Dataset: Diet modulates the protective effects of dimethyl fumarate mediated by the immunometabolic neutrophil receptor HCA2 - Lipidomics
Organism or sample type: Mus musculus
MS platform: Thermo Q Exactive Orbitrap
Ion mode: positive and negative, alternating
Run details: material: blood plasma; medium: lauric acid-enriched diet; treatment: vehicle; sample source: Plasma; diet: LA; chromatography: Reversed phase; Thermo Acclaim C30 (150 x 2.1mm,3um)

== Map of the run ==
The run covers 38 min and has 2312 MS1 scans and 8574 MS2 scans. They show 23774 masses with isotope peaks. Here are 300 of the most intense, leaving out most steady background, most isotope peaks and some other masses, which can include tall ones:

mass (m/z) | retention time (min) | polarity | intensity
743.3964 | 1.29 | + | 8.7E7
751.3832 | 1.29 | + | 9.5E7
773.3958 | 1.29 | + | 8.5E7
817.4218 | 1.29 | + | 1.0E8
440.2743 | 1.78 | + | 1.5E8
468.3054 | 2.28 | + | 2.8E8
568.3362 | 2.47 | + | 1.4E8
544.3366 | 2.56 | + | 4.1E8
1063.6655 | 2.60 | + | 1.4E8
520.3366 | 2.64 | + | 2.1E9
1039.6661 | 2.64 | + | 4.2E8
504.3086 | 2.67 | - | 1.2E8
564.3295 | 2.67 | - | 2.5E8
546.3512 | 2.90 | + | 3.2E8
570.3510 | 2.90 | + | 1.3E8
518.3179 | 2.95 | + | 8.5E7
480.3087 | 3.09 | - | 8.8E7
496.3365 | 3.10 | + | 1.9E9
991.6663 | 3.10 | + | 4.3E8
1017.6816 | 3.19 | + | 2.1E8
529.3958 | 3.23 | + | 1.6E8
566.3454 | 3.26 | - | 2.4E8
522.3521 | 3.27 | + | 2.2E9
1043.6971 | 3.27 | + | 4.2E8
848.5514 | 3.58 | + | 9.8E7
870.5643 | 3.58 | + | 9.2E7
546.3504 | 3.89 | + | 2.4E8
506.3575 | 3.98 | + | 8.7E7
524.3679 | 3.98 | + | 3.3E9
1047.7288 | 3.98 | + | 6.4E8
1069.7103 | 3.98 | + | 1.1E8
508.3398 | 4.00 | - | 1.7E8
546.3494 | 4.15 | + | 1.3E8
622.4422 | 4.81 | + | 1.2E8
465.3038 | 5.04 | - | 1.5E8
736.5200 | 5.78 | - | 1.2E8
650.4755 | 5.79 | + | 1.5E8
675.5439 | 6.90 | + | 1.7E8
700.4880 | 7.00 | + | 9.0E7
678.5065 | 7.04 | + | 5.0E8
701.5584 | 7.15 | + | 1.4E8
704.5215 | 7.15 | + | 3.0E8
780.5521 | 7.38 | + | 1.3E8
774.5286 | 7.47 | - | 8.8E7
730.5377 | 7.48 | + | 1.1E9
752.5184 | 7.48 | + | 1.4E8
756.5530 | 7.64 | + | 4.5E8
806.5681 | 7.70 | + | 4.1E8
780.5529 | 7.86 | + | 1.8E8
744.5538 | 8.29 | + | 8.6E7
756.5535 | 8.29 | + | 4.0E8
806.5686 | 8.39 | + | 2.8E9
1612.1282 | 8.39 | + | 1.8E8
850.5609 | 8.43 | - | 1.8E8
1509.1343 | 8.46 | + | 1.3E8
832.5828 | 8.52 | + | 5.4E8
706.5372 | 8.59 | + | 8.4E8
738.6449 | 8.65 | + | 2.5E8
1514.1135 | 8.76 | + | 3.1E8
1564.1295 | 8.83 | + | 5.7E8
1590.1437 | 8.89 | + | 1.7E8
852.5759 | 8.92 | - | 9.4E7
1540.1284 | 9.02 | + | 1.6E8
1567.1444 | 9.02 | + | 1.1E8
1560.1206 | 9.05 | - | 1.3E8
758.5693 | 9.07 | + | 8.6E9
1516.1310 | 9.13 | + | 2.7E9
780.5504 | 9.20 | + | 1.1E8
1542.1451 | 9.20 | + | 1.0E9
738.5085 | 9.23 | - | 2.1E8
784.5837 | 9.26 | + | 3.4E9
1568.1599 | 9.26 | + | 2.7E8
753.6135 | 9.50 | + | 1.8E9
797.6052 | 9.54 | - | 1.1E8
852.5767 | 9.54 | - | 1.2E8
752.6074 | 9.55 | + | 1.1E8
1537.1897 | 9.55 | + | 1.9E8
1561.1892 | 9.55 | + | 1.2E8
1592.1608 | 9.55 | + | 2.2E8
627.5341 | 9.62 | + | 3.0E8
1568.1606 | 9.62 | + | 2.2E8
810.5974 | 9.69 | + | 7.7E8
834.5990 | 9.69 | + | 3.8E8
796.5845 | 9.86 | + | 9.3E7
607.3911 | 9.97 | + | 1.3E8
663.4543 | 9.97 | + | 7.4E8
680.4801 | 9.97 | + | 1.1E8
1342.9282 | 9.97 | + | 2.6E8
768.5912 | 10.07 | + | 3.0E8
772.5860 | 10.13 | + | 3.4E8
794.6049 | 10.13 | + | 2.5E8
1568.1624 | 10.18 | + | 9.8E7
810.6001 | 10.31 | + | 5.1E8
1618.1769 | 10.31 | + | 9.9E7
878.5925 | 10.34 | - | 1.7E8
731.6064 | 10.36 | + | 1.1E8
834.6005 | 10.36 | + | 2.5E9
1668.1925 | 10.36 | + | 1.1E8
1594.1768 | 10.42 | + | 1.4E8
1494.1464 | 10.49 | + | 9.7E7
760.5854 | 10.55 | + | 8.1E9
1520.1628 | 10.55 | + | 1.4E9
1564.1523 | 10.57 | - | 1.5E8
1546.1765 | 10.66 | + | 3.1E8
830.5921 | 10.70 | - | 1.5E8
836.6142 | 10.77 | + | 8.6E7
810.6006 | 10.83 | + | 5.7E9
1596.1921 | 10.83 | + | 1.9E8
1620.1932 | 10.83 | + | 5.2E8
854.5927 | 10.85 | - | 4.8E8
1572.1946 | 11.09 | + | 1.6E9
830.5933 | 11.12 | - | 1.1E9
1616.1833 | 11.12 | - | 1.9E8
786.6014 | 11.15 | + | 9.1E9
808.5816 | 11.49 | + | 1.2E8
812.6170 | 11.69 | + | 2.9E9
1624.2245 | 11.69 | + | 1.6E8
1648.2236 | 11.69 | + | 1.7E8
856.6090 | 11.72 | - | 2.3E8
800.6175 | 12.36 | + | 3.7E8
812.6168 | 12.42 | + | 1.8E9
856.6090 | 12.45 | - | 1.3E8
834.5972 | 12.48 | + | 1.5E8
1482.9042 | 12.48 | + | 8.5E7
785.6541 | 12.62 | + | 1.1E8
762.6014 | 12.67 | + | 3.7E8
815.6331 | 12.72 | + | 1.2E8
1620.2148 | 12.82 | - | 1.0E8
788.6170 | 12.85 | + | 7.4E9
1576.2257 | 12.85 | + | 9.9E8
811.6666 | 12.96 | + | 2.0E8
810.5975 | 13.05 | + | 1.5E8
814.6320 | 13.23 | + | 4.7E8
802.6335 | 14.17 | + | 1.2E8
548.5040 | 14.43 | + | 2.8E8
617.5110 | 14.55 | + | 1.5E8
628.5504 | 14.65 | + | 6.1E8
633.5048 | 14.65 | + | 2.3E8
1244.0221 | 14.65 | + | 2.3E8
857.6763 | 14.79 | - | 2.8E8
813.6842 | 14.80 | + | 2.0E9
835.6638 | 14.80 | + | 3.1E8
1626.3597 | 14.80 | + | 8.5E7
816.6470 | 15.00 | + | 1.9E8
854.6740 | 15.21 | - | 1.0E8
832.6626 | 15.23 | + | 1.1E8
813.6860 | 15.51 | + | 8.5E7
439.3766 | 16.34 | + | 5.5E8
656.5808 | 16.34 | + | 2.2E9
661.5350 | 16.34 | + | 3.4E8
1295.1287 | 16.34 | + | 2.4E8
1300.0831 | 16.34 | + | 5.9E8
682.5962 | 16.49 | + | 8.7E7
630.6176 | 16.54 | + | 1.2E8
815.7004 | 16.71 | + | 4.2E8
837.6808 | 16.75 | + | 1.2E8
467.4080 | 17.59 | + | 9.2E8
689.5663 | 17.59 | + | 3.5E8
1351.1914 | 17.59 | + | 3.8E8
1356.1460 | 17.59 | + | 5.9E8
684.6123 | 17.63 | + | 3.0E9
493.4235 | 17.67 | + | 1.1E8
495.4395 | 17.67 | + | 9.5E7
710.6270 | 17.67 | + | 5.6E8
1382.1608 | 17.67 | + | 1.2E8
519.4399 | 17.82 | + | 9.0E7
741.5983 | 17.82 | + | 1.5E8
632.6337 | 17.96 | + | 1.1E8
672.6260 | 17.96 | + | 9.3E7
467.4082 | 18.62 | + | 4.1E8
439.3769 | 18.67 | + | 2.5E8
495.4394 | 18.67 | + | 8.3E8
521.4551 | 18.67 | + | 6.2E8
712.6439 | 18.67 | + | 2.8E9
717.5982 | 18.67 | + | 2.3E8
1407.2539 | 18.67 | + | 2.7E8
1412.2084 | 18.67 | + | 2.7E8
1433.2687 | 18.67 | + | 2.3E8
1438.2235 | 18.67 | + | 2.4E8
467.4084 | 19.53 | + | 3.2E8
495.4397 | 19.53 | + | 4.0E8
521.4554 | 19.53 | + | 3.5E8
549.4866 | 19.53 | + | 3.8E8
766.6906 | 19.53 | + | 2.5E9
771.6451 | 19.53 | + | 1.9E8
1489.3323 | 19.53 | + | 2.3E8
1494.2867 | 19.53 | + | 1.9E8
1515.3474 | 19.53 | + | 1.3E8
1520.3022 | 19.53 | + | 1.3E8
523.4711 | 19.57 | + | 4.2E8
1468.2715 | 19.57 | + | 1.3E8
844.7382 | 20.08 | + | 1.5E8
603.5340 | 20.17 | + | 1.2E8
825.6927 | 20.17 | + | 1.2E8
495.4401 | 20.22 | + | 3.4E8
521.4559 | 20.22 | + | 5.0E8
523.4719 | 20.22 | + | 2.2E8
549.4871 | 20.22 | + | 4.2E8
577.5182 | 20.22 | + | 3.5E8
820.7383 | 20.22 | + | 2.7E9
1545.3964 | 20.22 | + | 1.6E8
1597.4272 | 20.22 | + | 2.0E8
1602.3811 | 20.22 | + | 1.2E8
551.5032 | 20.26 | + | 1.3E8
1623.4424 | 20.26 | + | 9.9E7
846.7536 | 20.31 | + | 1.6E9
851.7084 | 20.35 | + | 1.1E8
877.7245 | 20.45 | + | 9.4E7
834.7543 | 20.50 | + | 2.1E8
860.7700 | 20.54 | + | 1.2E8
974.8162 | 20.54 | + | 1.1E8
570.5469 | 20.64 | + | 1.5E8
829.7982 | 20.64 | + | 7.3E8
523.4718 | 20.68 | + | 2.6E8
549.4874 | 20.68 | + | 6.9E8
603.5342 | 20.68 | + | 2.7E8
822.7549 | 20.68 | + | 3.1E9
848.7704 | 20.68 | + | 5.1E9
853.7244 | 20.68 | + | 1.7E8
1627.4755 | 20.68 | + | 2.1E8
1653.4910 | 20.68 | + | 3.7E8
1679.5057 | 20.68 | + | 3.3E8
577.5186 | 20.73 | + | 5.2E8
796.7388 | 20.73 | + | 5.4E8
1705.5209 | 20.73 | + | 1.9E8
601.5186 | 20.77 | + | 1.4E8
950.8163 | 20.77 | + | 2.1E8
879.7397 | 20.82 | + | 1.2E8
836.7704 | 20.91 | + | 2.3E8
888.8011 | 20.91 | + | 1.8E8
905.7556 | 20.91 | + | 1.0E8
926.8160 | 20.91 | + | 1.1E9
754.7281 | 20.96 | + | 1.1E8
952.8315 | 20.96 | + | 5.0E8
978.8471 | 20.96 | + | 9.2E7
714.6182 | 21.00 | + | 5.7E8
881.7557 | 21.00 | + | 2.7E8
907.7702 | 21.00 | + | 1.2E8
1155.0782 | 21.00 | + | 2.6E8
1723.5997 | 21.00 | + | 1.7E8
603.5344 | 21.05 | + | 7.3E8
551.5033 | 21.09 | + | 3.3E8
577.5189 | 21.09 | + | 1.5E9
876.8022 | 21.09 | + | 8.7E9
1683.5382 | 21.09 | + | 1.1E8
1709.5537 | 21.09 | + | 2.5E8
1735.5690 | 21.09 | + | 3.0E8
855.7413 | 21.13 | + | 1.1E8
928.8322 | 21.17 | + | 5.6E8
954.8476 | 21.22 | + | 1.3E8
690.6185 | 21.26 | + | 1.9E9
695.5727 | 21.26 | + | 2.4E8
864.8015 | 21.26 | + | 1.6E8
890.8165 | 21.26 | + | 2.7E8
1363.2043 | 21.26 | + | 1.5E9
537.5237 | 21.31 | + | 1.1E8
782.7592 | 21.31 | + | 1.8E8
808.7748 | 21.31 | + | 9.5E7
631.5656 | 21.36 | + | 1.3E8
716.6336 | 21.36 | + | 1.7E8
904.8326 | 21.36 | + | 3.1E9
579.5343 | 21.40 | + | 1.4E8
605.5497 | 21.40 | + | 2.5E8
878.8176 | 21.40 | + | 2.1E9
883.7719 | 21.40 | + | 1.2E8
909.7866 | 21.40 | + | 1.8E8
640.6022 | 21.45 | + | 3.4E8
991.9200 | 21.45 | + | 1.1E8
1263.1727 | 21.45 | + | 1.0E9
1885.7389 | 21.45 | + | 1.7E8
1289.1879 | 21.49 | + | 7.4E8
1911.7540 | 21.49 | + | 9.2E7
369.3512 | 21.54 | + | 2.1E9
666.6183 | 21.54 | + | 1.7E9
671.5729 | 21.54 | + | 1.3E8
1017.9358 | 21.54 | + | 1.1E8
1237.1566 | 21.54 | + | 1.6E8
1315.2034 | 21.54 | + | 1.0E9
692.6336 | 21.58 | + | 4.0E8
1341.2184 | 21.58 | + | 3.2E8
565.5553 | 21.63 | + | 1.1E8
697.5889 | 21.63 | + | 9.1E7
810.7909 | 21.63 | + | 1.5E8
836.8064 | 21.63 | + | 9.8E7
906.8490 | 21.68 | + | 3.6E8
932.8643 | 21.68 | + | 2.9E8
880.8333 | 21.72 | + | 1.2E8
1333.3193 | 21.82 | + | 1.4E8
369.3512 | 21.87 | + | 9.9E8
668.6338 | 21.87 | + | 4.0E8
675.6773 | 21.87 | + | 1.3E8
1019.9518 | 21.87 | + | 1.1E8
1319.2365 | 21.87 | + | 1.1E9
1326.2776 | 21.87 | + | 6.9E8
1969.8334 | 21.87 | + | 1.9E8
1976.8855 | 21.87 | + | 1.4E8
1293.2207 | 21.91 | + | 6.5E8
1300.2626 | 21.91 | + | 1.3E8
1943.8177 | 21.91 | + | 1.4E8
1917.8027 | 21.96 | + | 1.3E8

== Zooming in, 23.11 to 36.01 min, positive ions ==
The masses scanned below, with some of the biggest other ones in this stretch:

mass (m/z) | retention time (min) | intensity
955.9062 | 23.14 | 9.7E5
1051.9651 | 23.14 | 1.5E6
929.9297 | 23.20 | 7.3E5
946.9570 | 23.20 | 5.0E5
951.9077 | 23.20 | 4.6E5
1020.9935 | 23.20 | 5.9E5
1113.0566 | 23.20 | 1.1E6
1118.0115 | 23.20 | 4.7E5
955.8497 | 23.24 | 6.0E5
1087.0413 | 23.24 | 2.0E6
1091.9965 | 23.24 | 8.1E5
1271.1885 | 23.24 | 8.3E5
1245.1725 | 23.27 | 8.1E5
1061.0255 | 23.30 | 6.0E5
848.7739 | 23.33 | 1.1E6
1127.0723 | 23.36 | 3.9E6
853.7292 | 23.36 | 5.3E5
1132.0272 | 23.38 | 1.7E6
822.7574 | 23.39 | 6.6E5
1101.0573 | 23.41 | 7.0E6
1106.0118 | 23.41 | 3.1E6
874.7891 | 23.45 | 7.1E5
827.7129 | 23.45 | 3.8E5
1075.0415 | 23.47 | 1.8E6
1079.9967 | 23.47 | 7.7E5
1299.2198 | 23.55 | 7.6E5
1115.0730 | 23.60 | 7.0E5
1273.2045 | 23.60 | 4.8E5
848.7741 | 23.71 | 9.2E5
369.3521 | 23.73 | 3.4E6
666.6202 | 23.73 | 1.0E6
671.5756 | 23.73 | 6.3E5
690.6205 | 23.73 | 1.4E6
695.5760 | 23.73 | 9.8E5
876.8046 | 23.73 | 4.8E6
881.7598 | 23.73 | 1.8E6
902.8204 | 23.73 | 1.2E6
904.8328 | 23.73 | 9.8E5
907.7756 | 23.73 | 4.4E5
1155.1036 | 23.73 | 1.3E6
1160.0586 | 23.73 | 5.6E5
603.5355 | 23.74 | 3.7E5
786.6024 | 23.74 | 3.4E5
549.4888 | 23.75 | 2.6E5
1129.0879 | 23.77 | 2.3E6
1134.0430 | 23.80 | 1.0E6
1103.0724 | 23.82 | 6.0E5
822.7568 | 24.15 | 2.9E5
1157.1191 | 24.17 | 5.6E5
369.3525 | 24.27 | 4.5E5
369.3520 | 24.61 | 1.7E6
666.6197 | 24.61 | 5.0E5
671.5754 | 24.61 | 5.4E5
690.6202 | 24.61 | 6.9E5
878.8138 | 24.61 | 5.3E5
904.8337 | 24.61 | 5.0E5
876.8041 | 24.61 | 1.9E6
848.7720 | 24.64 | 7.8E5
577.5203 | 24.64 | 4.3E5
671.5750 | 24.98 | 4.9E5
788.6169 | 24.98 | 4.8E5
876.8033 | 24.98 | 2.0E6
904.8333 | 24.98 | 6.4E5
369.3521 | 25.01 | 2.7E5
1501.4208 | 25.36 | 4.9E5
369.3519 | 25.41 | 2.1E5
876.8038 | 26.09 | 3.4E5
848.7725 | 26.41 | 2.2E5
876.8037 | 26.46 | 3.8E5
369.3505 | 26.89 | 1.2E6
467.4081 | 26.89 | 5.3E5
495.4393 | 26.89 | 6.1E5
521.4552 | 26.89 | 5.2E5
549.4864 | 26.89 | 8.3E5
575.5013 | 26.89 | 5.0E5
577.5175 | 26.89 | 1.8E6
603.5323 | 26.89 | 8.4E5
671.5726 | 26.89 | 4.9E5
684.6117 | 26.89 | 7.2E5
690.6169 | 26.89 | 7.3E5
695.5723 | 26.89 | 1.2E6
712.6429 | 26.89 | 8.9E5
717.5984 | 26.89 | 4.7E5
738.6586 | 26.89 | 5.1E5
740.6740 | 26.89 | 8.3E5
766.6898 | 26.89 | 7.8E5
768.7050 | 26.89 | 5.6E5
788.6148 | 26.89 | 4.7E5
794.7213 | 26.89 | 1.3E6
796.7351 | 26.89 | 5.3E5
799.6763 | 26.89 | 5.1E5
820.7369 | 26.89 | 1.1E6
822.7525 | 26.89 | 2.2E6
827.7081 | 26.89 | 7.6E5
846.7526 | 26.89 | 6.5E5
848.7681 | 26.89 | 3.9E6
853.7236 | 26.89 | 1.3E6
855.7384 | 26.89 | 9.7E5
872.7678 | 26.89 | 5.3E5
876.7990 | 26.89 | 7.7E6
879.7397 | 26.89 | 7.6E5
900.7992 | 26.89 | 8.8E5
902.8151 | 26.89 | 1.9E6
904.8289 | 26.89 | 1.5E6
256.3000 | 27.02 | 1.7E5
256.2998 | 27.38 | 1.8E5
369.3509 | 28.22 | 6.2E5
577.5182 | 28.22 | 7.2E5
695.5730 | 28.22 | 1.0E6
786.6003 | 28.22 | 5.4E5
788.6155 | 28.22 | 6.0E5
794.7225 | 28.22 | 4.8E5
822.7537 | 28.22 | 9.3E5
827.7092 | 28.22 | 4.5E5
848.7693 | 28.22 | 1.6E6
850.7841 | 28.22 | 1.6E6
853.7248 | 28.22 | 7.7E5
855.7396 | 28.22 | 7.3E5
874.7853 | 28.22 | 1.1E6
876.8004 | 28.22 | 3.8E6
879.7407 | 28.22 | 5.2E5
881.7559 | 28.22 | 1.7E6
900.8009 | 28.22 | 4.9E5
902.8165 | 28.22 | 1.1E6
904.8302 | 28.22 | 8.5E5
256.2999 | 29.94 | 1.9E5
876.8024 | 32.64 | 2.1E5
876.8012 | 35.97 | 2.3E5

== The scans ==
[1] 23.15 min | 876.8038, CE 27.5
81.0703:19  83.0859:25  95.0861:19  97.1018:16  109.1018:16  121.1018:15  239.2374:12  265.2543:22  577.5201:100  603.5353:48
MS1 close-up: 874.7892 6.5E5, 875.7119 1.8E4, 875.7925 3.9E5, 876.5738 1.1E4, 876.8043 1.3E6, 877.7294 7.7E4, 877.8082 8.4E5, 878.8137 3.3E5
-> Lipid: TG 52:2 (C55H102O6, [M+NH4]+). Sum composition; the individual chains are not resolved.
Peak formulas, by exact mass:
- 603.5353: C39H71O4+
- 577.5201: C37H69O4+
- 265.2543: C18H33O+
- 239.2374: C16H31O+
- 121.1018: C9H13+
- 109.1018: C8H13+
- 97.1018: C7H13+
- 95.0861: C7H11+
- 83.0859: C6H11+
- 81.0703: C6H9+

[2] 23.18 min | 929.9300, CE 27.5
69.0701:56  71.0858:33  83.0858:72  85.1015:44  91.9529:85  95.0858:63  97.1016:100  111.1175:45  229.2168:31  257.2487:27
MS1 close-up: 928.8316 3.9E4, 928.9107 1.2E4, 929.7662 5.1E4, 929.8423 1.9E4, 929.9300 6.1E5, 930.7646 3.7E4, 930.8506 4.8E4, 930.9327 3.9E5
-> Low-mass fragments fit 111.1175 C8H15+, 97.1016 C7H13+, 95.0858 C7H11+, 85.1015 C6H13+, 83.0858 C6H11+, 71.0858 C5H11+, 69.0701 C5H9+.

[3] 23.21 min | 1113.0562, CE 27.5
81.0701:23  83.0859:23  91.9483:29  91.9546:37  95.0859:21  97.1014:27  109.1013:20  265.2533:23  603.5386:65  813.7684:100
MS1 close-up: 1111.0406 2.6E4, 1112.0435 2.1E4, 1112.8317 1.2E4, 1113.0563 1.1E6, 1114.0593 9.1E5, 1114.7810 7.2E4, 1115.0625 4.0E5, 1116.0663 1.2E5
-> Likely formula C72H134O6 ([M+NH4]+, ion C72H138NO6+). (p = 0.93). Likely class: Glycerolipids.
Peak formulas, by exact mass:
- 813.7684: C54H101O4+
- 265.2533: C18H33O+
- 109.1013: C8H13+
- 97.1014: C7H13+
- 95.0859: C7H11+
- 83.0859: C6H11+
- 81.0701: C6H9+

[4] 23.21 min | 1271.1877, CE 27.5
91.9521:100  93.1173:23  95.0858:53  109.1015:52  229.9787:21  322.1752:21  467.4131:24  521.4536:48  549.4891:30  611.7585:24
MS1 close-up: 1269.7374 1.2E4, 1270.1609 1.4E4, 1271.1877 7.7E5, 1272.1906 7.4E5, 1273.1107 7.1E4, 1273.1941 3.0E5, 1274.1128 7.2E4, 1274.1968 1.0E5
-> Low-mass fragments fit 109.1015 C8H13+, 95.0858 C7H11+.

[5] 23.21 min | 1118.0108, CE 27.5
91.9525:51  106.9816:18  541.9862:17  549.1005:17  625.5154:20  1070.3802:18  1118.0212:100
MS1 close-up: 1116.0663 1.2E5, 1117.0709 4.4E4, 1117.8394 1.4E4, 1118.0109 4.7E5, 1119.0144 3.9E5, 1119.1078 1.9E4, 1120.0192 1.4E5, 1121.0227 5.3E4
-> Comes out with scan 3, and together they fit one molecule, C72H134O6, as [M+NH4]+ there and [M+Na]+ here. That would make the ion C72H134NaO6+.

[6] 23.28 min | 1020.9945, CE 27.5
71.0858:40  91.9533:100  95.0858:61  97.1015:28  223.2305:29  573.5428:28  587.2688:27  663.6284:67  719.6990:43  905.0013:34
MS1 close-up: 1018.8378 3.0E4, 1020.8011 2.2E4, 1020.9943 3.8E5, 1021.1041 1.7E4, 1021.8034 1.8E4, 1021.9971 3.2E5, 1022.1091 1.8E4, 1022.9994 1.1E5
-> Level 4: C65H130NO6+.
Peak formulas, by exact mass:
- 719.6990: C47H91O4+
- 663.6284: C43H83O4+
- 573.5428: C35H73O5+
- 97.1015: C7H13+
- 95.0858: C7H11+
- 71.0858: C5H11+

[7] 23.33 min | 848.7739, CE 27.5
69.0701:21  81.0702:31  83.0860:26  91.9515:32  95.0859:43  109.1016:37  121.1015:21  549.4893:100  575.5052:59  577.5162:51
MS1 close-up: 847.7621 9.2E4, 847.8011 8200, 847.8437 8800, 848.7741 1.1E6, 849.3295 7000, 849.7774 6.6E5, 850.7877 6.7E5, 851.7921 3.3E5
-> triacylglycerol; TG 50:2; C53H98O6; [M+NH4]+.
Peak formulas, by exact mass:
- 577.5162: C37H69O4+
- 575.5052: C37H67O4+
- 549.4893: C35H65O4+
- 121.1015: C9H13+
- 109.1016: C8H13+
- 95.0859: C7H11+
- 83.0860: C6H11+
- 81.0702: C6H9+
- 69.0701: C5H9+

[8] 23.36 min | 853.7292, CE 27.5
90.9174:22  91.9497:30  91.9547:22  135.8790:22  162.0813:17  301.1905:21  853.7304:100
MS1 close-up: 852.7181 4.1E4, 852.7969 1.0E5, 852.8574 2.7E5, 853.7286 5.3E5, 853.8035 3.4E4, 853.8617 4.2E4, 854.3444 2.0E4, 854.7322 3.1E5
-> Ion formula probably C53H98NaO6+. This ion alone may not settle the call.

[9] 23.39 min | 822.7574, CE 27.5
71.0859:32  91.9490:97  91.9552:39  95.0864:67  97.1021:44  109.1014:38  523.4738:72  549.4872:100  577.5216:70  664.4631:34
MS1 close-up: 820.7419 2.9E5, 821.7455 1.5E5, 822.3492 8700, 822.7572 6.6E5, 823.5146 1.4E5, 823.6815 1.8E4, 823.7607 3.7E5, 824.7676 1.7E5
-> Lipid: TG 48:1 (C51H96O6, [M+NH4]+).
Peak formulas, by exact mass:
- 577.5216: C37H69O4+
- 549.4872: C35H65O4+
- 523.4738: C33H63O4+
- 109.1014: C8H13+
- 97.1021: C7H13+
- 95.0864: C7H11+
- 71.0859: C5H11+

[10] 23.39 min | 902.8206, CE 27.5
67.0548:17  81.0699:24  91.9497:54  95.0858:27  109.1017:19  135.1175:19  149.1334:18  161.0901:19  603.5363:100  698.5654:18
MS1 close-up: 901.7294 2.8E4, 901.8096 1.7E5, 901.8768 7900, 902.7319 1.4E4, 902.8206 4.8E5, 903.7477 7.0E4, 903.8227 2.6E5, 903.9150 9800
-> Lipid: TG 54:3 (C57H104O6, [M+NH4]+).
Peak formulas, by exact mass:
- 603.5363: C39H71O4+
- 149.1334: C11H17+
- 135.1175: C10H15+
- 109.1017: C8H13+
- 95.0858: C7H11+
- 81.0699: C6H9+
- 67.0548: C5H7+

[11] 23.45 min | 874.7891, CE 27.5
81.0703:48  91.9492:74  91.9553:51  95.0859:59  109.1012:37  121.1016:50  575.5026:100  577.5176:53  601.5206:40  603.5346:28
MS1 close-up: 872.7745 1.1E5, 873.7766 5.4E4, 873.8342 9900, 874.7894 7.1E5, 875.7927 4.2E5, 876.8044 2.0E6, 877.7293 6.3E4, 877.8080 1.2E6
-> Lipid: TG 52:3 (C55H100O6, [M+NH4]+).
Peak formulas, by exact mass:
- 603.5346: C39H71O4+
- 601.5206: C39H69O4+
- 577.5176: C37H69O4+
- 575.5026: C37H67O4+
- 121.1016: C9H13+
- 109.1012: C8H13+
- 95.0859: C7H11+
- 81.0703: C6H9+

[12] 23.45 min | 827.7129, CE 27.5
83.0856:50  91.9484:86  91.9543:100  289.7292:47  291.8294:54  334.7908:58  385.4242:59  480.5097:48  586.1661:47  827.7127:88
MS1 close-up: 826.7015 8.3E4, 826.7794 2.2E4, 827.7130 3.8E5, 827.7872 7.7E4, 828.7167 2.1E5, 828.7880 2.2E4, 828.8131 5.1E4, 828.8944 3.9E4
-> The ion is C51H96NaO6+. This ion alone may not settle the call. Some main peaks are unassigned, so the spectrum may be mixed.

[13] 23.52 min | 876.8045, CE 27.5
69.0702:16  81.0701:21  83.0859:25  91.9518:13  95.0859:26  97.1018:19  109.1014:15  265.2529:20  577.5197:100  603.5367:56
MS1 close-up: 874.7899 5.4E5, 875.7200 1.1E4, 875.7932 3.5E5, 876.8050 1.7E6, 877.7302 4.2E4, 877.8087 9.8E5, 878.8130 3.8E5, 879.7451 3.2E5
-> Level 3: TG 52:2 | C55H102O6 | [M+NH4]+.
Peak formulas, by exact mass:
- 603.5367: C39H71O4+
- 577.5197: C37H69O4+
- 265.2529: C18H33O+
- 109.1014: C8H13+
- 97.1018: C7H13+
- 95.0859: C7H11+
- 83.0859: C6H11+
- 81.0701: C6H9+
- 69.0702: C5H9+

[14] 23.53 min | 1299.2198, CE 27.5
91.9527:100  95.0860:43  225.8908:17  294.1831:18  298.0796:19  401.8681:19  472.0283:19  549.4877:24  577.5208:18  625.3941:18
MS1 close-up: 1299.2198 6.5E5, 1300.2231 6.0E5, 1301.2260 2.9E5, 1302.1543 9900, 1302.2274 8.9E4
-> Low-mass fragments fit 95.0860 C7H11+.

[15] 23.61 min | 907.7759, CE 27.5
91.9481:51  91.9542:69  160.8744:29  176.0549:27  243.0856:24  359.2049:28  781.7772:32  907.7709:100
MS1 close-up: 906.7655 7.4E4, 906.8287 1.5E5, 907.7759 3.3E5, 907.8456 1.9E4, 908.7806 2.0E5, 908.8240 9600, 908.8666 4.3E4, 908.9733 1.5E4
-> This mass peaks at the same time as that of scan 10, and together they fit one molecule, C57H104O6, as [M+NH4]+ there and [M+Na]+ here. The ion is then C57H104NaO6+.

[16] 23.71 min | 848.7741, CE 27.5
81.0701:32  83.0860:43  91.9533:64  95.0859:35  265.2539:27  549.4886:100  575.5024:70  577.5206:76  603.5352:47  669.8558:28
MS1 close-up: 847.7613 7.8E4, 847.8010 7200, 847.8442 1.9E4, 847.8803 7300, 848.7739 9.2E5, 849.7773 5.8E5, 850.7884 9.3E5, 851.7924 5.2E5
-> [M+NH4]+ of TG 50:2, C53H98O6 (rule-based lipid annotation).
Peak formulas, by exact mass:
- 603.5352: C39H71O4+
- 577.5206: C37H69O4+
- 575.5024: C37H67O4+
- 549.4886: C35H65O4+
- 265.2539: C18H33O+
- 95.0859: C7H11+
- 83.0860: C6H11+
- 81.0701: C6H9+

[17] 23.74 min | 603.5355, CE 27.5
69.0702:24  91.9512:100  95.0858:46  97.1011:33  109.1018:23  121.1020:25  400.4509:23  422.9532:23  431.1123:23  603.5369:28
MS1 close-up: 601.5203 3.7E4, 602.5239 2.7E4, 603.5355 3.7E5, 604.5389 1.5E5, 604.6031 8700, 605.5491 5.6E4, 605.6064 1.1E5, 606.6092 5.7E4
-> Ion formula probably C39H71O4+.

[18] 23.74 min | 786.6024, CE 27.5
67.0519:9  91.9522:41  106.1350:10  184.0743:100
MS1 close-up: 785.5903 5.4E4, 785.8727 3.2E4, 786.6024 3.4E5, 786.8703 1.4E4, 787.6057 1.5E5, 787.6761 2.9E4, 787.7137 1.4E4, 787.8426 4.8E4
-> Ion formula probably C44H85NO8P+. (p = 0.87). Likely class: Glycerophospholipids.
Peak formulas, by exact mass:
- 184.0743: C5H15NO4P+

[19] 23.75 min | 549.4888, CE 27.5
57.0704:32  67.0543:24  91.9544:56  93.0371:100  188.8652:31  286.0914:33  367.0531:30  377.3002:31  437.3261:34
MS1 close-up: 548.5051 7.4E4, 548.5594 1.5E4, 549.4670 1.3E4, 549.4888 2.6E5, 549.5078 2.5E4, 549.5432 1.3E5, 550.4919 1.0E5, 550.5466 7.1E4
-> Low-mass fragments fit 67.0543 C5H7+, 57.0704 C4H9+.

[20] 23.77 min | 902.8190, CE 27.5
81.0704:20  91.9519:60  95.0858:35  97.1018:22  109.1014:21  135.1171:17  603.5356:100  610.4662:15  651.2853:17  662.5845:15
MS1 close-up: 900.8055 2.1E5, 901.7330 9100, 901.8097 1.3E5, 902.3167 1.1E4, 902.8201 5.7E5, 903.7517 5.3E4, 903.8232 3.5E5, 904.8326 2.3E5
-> Lipid: TG 54:3 (C57H104O6, [M+NH4]+).
Peak formulas, by exact mass:
- 603.5356: C39H71O4+
- 135.1171: C10H15+
- 109.1014: C8H13+
- 97.1018: C7H13+
- 95.0858: C7H11+
- 81.0704: C6H9+

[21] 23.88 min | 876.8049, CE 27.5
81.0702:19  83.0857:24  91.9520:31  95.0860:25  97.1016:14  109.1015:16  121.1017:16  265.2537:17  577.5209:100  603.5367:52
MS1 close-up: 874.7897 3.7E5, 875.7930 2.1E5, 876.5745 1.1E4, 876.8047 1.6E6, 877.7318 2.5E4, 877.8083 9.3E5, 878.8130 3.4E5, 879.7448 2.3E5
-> Lipid: TG 52:2 (C55H102O6, [M+NH4]+).
Peak formulas, by exact mass:
- 603.5367: C39H71O4+
- 577.5209: C37H69O4+
- 265.2537: C18H33O+
- 121.1017: C9H13+
- 109.1015: C8H13+
- 97.1016: C7H13+
- 95.0860: C7H11+
- 83.0857: C6H11+
- 81.0702: C6H9+

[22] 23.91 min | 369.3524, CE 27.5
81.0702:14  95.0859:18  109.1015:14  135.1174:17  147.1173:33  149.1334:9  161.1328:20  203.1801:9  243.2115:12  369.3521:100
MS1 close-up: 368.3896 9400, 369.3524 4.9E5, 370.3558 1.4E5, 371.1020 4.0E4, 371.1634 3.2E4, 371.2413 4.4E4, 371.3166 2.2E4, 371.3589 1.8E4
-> The ion is C27H45+. (p = 1.00). Likely class: Steroids and steroid derivatives.
Peak formulas, by exact mass:
- 369.3521: precursor
- 243.2115: C18H27+
- 203.1801: C15H23+
- 161.1328: C12H17+
- 149.1334: C11H17+
- 147.1173: C11H15+
- 135.1174: C10H15+
- 109.1015: C8H13+
- 95.0859: C7H11+
- 81.0702: C6H9+

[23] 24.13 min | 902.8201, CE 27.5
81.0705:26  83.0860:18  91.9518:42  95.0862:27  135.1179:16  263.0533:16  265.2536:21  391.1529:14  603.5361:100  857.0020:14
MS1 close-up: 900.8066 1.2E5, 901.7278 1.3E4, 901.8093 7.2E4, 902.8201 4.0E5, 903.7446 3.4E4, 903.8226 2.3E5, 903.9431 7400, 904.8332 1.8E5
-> triacylglycerol; TG 54:3; C57H104O6; [M+NH4]+.
Peak formulas, by exact mass:
- 603.5361: C39H71O4+
- 265.2536: C18H33O+
- 135.1179: C10H15+
- 95.0862: C7H11+
- 83.0860: C6H11+
- 81.0705: C6H9+

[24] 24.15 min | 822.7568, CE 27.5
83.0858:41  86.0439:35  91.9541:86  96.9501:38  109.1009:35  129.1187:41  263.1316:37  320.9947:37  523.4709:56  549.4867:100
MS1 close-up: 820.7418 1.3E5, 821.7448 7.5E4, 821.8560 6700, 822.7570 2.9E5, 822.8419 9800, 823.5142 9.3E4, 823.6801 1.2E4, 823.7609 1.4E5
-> Likely formula C51H96O6 ([M+NH4]+, ion C51H100NO6+).

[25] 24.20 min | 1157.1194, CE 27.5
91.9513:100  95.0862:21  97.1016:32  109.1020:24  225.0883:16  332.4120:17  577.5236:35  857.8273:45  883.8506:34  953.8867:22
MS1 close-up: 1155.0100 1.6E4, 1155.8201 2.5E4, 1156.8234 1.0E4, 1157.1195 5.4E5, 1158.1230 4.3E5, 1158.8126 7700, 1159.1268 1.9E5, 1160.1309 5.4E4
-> Low-mass fragments fit 109.1020 C8H13+, 97.1016 C7H13+, 95.0862 C7H11+.

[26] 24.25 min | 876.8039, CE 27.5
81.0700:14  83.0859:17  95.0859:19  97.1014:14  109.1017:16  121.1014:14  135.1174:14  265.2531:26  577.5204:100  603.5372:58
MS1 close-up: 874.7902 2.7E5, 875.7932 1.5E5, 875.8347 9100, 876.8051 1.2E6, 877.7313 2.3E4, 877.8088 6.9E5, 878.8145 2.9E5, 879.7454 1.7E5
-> Level 3: TG 52:2 | C55H102O6 | [M+NH4]+.
Peak formulas, by exact mass:
- 603.5372: C39H71O4+
- 577.5204: C37H69O4+
- 265.2531: C18H33O+
- 135.1174: C10H15+
- 121.1014: C9H13+
- 109.1017: C8H13+
- 97.1014: C7H13+
- 95.0859: C7H11+
- 83.0859: C6H11+
- 81.0700: C6H9+

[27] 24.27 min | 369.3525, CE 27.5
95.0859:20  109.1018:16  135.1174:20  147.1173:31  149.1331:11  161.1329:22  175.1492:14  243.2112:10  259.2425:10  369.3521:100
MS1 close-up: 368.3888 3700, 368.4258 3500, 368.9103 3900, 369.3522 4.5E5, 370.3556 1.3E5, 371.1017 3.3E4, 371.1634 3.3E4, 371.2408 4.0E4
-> The ion is C27H45+. (p = 1.00). Likely class: Steroids and steroid derivatives.
Peak formulas, by exact mass:
- 369.3521: precursor
- 259.2425: C19H31+
- 243.2112: C18H27+
- 175.1492: C13H19+
- 161.1329: C12H17+
- 149.1331: C11H17+
- 147.1173: C11H15+
- 135.1174: C10H15+
- 109.1018: C8H13+
- 95.0859: C7H11+

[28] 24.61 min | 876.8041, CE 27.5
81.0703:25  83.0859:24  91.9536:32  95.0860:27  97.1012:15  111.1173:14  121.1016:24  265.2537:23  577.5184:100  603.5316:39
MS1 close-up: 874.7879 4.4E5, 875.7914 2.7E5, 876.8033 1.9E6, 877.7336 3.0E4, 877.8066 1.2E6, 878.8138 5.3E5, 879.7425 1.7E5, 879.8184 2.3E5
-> triacylglycerol; TG 52:2; C55H102O6; [M+NH4]+.
Peak formulas, by exact mass:
- 603.5316: C39H71O4+
- 577.5184: C37H69O4+
- 265.2537: C18H33O+
- 121.1016: C9H13+
- 111.1173: C8H15+
- 97.1012: C7H13+
- 95.0860: C7H11+
- 83.0859: C6H11+
- 81.0703: C6H9+

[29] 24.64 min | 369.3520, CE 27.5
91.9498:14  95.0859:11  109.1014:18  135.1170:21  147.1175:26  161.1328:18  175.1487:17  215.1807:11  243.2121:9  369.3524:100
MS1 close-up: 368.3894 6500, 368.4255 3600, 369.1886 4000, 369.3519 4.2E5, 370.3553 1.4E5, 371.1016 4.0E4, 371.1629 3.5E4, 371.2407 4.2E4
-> The ion is C27H45+. (p = 1.00). Likely class: Steroids and steroid derivatives.
Peak formulas, by exact mass:
- 369.3524: precursor
- 243.2121: C18H27+
- 215.1807: C16H23+
- 175.1487: C13H19+
- 161.1328: C12H17+
- 147.1175: C11H15+
- 135.1170: C10H15+
- 109.1014: C8H13+
- 95.0859: C7H11+

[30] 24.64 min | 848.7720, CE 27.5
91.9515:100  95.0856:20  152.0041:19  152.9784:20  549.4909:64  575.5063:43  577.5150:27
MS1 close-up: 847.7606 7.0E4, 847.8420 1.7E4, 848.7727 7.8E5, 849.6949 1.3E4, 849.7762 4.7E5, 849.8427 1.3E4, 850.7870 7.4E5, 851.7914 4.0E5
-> triacylglycerol; TG 50:2; C53H98O6; [M+NH4]+.
Peak formulas, by exact mass:
- 575.5063: C37H67O4+
- 549.4909: C35H65O4+
- 95.0856: C7H11+

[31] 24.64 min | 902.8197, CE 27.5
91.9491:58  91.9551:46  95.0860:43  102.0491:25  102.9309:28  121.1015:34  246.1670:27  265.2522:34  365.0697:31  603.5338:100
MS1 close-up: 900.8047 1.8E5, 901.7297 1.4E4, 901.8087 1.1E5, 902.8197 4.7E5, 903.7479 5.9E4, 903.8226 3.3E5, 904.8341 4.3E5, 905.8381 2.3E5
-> Ion formula probably C57H108NO6+.

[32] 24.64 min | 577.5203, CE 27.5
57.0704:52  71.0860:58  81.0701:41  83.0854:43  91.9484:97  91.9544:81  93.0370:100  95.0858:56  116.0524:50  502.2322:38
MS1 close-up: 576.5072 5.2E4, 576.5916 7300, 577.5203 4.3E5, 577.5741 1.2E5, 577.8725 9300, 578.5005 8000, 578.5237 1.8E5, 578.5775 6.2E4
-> Ion formula probably C37H69O4+. The call may need more than this one scan.

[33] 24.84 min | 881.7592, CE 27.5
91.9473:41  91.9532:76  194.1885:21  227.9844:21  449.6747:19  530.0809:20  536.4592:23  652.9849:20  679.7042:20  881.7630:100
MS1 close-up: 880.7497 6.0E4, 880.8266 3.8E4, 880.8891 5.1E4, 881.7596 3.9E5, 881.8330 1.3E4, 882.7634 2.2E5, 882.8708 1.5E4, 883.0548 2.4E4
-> Ion formula probably C57H101O6+. This ion alone may not settle the call. Some main peaks are unassigned, so the spectrum may be mixed.

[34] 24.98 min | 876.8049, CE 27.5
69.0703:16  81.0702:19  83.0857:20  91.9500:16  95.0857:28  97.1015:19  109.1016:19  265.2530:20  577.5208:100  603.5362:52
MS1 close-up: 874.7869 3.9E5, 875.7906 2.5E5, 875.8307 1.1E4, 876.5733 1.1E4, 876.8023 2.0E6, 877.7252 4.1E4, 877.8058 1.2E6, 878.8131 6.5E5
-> [M+NH4]+ of TG 52:2, C55H102O6 (rule-based lipid annotation).
Peak formulas, by exact mass:
- 603.5362: C39H71O4+
- 577.5208: C37H69O4+
- 265.2530: C18H33O+
- 109.1016: C8H13+
- 97.1015: C7H13+
- 95.0857: C7H11+
- 83.0857: C6H11+
- 81.0702: C6H9+
- 69.0703: C5H9+

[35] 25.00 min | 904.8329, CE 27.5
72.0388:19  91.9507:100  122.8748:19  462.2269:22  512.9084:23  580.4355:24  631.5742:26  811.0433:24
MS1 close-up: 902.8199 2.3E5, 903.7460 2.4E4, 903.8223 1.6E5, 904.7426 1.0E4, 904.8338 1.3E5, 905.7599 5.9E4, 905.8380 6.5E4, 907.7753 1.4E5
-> Ion formula probably C57H110NO6+. Some main peaks are unassigned, so the spectrum may be mixed.

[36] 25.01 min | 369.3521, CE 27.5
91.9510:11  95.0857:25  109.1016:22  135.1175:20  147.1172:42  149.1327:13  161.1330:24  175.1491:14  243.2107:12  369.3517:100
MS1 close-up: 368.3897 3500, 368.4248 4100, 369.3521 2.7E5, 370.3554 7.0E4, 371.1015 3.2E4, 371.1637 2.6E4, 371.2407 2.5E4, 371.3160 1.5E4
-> The ion is C27H45+. (p = 1.00). Likely class: Steroids and steroid derivatives.
Peak formulas, by exact mass:
- 369.3517: precursor
- 243.2107: C18H27+
- 175.1491: C13H19+
- 161.1330: C12H17+
- 149.1327: C11H17+
- 147.1172: C11H15+
- 135.1175: C10H15+
- 109.1016: C8H13+
- 95.0857: C7H11+

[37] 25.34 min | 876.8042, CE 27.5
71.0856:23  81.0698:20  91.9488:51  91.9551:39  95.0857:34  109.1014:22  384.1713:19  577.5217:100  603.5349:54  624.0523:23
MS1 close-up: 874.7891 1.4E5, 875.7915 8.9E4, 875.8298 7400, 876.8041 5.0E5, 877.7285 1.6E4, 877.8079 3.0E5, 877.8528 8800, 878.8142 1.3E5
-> [M+NH4]+ of TG 52:2, C55H102O6 (rule-based lipid annotation).
Peak formulas, by exact mass:
- 603.5349: C39H71O4+
- 577.5217: C37H69O4+
- 109.1014: C8H13+
- 95.0857: C7H11+
- 81.0698: C6H9+
- 71.0856: C5H11+

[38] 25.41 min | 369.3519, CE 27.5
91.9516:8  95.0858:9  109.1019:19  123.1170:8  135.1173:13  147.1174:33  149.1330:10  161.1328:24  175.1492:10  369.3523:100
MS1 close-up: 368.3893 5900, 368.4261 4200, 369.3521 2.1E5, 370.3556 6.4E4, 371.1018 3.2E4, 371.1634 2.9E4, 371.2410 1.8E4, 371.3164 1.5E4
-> The ion is C27H45+. (p = 1.00). Likely class: Steroids and steroid derivatives.
Peak formulas, by exact mass:
- 369.3523: precursor
- 175.1492: C13H19+
- 161.1328: C12H17+
- 149.1330: C11H17+
- 147.1174: C11H15+
- 135.1173: C10H15+
- 123.1170: C9H15+
- 109.1019: C8H13+
- 95.0858: C7H11+

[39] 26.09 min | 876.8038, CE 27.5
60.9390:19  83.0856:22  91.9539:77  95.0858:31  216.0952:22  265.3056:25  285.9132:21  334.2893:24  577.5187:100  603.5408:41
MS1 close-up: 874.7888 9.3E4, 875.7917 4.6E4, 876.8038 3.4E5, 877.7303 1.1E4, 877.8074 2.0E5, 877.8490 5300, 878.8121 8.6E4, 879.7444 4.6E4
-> Level 3: TG 52:2 | C55H102O6 | [M+NH4]+. Only the total of carbons and double bonds is known.
Peak formulas, by exact mass:
- 603.5408: C39H71O4+
- 577.5187: C37H69O4+
- 95.0858: C7H11+
- 83.0856: C6H11+

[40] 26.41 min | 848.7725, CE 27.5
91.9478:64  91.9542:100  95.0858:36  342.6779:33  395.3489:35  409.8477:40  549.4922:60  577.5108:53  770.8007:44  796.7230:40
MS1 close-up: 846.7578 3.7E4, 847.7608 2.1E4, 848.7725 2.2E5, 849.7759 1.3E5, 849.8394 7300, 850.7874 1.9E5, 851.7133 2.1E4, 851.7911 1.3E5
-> Ion formula probably C53H102NO6+. Some main peaks are unassigned, so the spectrum may be mixed.

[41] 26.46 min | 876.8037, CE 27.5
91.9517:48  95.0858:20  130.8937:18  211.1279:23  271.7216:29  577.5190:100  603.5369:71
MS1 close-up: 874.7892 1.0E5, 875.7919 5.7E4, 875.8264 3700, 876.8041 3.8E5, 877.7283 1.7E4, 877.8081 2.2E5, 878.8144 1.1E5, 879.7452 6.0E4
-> Level 3: TG 52:2 | C55H102O6 | [M+NH4]+.
Peak formulas, by exact mass:
- 603.5369: C39H71O4+
- 577.5190: C37H69O4+
- 95.0858: C7H11+

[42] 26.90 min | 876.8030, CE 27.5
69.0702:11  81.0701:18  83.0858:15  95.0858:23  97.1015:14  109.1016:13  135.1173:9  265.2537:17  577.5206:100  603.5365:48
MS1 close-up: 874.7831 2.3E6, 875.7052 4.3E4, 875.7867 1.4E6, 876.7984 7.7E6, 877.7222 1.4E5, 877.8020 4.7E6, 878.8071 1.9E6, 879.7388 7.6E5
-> Level 3: TG 52:2 | C55H102O6 | [M+NH4]+.
Peak formulas, by exact mass:
- 603.5365: C39H71O4+
- 577.5206: C37H69O4+
- 265.2537: C18H33O+
- 135.1173: C10H15+
- 109.1016: C8H13+
- 97.1015: C7H13+
- 95.0858: C7H11+
- 83.0858: C6H11+
- 81.0701: C6H9+
- 69.0702: C5H9+

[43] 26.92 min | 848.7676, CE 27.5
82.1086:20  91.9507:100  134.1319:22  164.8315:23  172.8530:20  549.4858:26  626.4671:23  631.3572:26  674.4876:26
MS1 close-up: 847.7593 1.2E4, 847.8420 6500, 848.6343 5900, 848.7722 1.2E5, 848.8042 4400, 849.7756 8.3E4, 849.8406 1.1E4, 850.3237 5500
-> Ion formula probably C53H102NO6+. Some main peaks are unassigned, so the spectrum may be mixed.

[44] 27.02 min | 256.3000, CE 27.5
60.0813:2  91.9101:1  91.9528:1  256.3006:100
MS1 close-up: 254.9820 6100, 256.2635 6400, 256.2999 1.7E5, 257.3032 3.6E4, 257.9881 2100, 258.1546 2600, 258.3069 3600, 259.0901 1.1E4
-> The ion is C17H38N+. (p = 0.94). Likely class: Organonitrogen compounds.
Peak formulas, by exact mass:
- 256.3006: precursor
- 60.0813: C3H10N+

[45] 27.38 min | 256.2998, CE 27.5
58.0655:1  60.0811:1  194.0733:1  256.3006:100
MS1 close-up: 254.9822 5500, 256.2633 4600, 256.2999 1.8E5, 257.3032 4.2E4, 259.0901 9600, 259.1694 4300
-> The ion is C17H38N+. (p = 1.00). Likely class: Organonitrogen compounds.
Peak formulas, by exact mass:
- 256.3006: precursor
- 60.0811: C3H10N+
- 58.0655: C3H8N+

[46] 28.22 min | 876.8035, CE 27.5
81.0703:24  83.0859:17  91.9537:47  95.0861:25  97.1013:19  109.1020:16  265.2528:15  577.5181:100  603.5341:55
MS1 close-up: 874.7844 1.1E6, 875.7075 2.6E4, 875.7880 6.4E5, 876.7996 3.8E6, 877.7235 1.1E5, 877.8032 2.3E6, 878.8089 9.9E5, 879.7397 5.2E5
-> [M+NH4]+ of TG 52:2, C55H102O6 (rule-based lipid annotation).
Peak formulas, by exact mass:
- 603.5341: C39H71O4+
- 577.5181: C37H69O4+
- 265.2528: C18H33O+
- 109.1020: C8H13+
- 97.1013: C7H13+
- 95.0861: C7H11+
- 83.0859: C6H11+
- 81.0703: C6H9+

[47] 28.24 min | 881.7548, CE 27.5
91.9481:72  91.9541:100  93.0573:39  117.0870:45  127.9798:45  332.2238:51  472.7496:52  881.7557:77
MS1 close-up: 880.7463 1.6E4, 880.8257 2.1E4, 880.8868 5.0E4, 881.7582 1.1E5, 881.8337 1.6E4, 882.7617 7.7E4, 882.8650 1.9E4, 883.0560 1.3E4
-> Ion formula probably C55H102NaO6+. This ion alone may not settle the call. Some main peaks are unassigned, so the spectrum may be mixed.

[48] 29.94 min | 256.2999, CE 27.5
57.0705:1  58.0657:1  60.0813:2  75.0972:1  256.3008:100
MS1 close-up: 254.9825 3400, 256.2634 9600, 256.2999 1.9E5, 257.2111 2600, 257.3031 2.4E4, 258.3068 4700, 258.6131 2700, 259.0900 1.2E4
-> The ion is C17H38N+. (p = 1.00). Likely class: Organonitrogen compounds.
Peak formulas, by exact mass:
- 256.3008: precursor
- 60.0813: C3H10N+
- 58.0657: C3H8N+
- 57.0705: C4H9+

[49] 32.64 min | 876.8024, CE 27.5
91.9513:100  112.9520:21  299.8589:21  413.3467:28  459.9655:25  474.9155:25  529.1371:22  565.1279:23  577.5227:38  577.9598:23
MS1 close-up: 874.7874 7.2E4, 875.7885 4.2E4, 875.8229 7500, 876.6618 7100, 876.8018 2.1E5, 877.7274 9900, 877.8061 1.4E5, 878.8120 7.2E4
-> Ion formula probably C55H106NO6+. Some main peaks are unassigned, so the spectrum may be mixed.

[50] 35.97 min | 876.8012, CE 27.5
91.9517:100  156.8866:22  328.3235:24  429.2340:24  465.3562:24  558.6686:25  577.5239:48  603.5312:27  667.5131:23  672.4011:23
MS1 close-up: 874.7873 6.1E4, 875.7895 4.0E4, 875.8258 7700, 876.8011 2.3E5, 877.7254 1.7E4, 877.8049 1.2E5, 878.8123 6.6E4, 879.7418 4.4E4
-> Ion formula probably C55H106NO6+.

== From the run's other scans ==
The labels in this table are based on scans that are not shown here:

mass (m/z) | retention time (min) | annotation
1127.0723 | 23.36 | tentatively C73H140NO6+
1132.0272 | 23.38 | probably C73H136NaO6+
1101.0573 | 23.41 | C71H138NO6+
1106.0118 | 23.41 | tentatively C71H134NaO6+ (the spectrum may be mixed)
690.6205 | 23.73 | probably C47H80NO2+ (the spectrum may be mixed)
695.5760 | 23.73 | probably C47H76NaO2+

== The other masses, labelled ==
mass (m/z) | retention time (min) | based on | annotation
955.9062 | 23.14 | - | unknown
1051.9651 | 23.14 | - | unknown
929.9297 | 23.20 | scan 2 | unknown
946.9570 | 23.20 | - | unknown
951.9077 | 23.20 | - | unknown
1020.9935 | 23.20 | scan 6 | C65H130NO6+
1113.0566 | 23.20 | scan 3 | probably C72H134O6 [M+NH4]+
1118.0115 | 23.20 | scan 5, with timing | probably [M+Na]+ of the molecule that gives 1113.0566 (C72H134O6)
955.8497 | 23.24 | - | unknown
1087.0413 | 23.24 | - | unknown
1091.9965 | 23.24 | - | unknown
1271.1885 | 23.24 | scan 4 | unknown
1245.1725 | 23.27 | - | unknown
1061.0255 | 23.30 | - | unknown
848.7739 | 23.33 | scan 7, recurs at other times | TG 50:2, C53H98O6 [M+NH4]+ (perhaps background, or a peak's tail)
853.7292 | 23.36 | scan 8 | tentatively C53H98NaO6+
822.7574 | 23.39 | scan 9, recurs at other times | TG 48:1, C51H96O6 [M+NH4]+ (perhaps background, or a peak's tail)
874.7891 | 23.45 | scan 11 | TG 52:3, C55H100O6 [M+NH4]+
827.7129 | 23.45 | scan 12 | probably C51H96NaO6+ (the spectrum may be mixed)
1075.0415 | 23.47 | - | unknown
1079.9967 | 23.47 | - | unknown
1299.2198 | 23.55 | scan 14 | unknown
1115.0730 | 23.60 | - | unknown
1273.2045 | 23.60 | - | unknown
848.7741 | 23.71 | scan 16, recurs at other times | TG 50:2, C53H98O6 [M+NH4]+ (perhaps background, or a peak's tail)
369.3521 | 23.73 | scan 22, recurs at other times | C27H45+ (perhaps background, or a peak's tail)
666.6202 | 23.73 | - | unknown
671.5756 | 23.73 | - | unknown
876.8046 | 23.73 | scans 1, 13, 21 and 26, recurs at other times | TG 52:2, C55H102O6 [M+NH4]+ (perhaps background, or a peak's tail)
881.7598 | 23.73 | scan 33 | tentatively C57H101O6+ (the spectrum may be mixed)
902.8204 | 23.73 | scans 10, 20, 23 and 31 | TG 54:3, C57H104O6 [M+NH4]+
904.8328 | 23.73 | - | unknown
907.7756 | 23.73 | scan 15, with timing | probably [M+Na]+ of the molecule that gives 902.8204 (TG 54:3)
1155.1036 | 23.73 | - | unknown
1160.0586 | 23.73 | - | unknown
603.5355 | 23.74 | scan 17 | tentatively C39H71O4+
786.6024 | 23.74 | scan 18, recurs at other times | tentatively C44H85NO8P+ (perhaps background, or a peak's tail)
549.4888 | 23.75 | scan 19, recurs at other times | unknown (perhaps background, or a peak's tail)
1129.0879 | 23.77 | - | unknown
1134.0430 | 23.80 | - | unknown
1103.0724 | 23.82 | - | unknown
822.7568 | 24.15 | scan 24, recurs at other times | probably C51H96O6 [M+NH4]+ (perhaps background, or a peak's tail)
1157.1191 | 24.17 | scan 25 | unknown
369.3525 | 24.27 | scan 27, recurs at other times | C27H45+ (perhaps background, or a peak's tail)
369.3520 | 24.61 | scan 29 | C27H45+
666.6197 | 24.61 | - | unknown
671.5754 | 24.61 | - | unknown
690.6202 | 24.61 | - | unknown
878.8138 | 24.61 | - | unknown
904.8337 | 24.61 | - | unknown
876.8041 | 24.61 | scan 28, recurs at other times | TG 52:2, C55H102O6 [M+NH4]+ (perhaps background, or a peak's tail)
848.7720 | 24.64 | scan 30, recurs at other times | TG 50:2, C53H98O6 [M+NH4]+ (perhaps background, or a peak's tail)
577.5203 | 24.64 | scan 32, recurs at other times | tentatively C37H69O4+ (perhaps background, or a peak's tail)
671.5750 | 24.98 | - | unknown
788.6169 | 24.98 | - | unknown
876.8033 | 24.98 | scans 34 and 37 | TG 52:2, C55H102O6 [M+NH4]+
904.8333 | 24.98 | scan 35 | tentatively C57H110NO6+ (the spectrum may be mixed)
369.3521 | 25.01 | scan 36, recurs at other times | C27H45+ (perhaps background, or a peak's tail)
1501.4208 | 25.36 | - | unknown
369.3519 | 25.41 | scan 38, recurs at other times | C27H45+ (perhaps background, or a peak's tail)
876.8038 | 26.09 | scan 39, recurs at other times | TG 52:2, C55H102O6 [M+NH4]+ (perhaps background, or a peak's tail)
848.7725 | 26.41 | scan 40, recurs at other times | tentatively C53H102NO6+ (the spectrum may be mixed) (perhaps background, or a peak's tail)
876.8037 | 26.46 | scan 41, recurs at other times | TG 52:2, C55H102O6 [M+NH4]+ (perhaps background, or a peak's tail)
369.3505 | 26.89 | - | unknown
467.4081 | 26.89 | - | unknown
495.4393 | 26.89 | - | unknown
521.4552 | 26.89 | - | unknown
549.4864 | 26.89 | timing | probably an in-source fragment of the molecule that gives 848.7681 (tentatively C53H102NO6+)
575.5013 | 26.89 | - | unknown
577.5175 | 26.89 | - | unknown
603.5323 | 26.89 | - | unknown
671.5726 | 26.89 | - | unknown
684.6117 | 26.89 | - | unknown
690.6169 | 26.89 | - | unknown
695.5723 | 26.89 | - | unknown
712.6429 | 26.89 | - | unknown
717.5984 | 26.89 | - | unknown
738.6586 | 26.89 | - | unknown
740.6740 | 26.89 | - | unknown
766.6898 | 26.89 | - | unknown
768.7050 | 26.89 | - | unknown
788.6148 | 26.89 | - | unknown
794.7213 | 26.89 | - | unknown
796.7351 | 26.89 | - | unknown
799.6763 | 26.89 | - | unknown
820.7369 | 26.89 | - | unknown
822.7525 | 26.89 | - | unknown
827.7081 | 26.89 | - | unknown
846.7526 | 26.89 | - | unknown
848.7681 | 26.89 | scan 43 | tentatively C53H102NO6+ (the spectrum may be mixed)
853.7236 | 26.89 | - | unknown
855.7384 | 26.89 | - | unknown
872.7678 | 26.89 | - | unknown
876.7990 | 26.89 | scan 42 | TG 52:2, C55H102O6 [M+NH4]+
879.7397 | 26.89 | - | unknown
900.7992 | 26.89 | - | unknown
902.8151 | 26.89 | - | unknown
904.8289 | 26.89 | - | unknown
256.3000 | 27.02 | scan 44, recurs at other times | C17H38N+ (perhaps background, or a peak's tail)
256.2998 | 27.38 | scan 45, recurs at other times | C17H38N+ (perhaps background, or a peak's tail)
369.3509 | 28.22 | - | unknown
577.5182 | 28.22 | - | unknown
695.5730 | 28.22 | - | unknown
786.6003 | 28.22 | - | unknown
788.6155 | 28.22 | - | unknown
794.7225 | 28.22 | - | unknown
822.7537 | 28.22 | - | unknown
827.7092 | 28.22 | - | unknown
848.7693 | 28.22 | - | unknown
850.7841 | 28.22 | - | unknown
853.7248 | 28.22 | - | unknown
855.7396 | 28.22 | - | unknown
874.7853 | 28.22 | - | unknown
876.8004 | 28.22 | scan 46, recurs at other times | TG 52:2, C55H102O6 [M+NH4]+ (perhaps background, or a peak's tail)
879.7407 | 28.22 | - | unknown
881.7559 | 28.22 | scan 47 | tentatively C55H102NaO6+ (the spectrum may be mixed)
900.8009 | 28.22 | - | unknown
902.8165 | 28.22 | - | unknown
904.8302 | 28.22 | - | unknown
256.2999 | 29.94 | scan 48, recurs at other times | C17H38N+ (perhaps background, or a peak's tail)
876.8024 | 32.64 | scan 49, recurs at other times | tentatively C55H106NO6+ (the spectrum may be mixed) (perhaps background, or a peak's tail)
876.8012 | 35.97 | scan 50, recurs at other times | tentatively C55H106NO6+ (perhaps background, or a peak's tail)

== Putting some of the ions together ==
- At 23.20 min, 2 masses probably come from one molecule, C72H134O6: 1113.0566 [M+NH4]+ and 1118.0115 [M+Na]+.
- At 23.73 min, 2 masses probably come from one molecule, TG 54:3 (C57H104O6): 902.8204 [M+NH4]+ and 907.7756 [M+Na]+.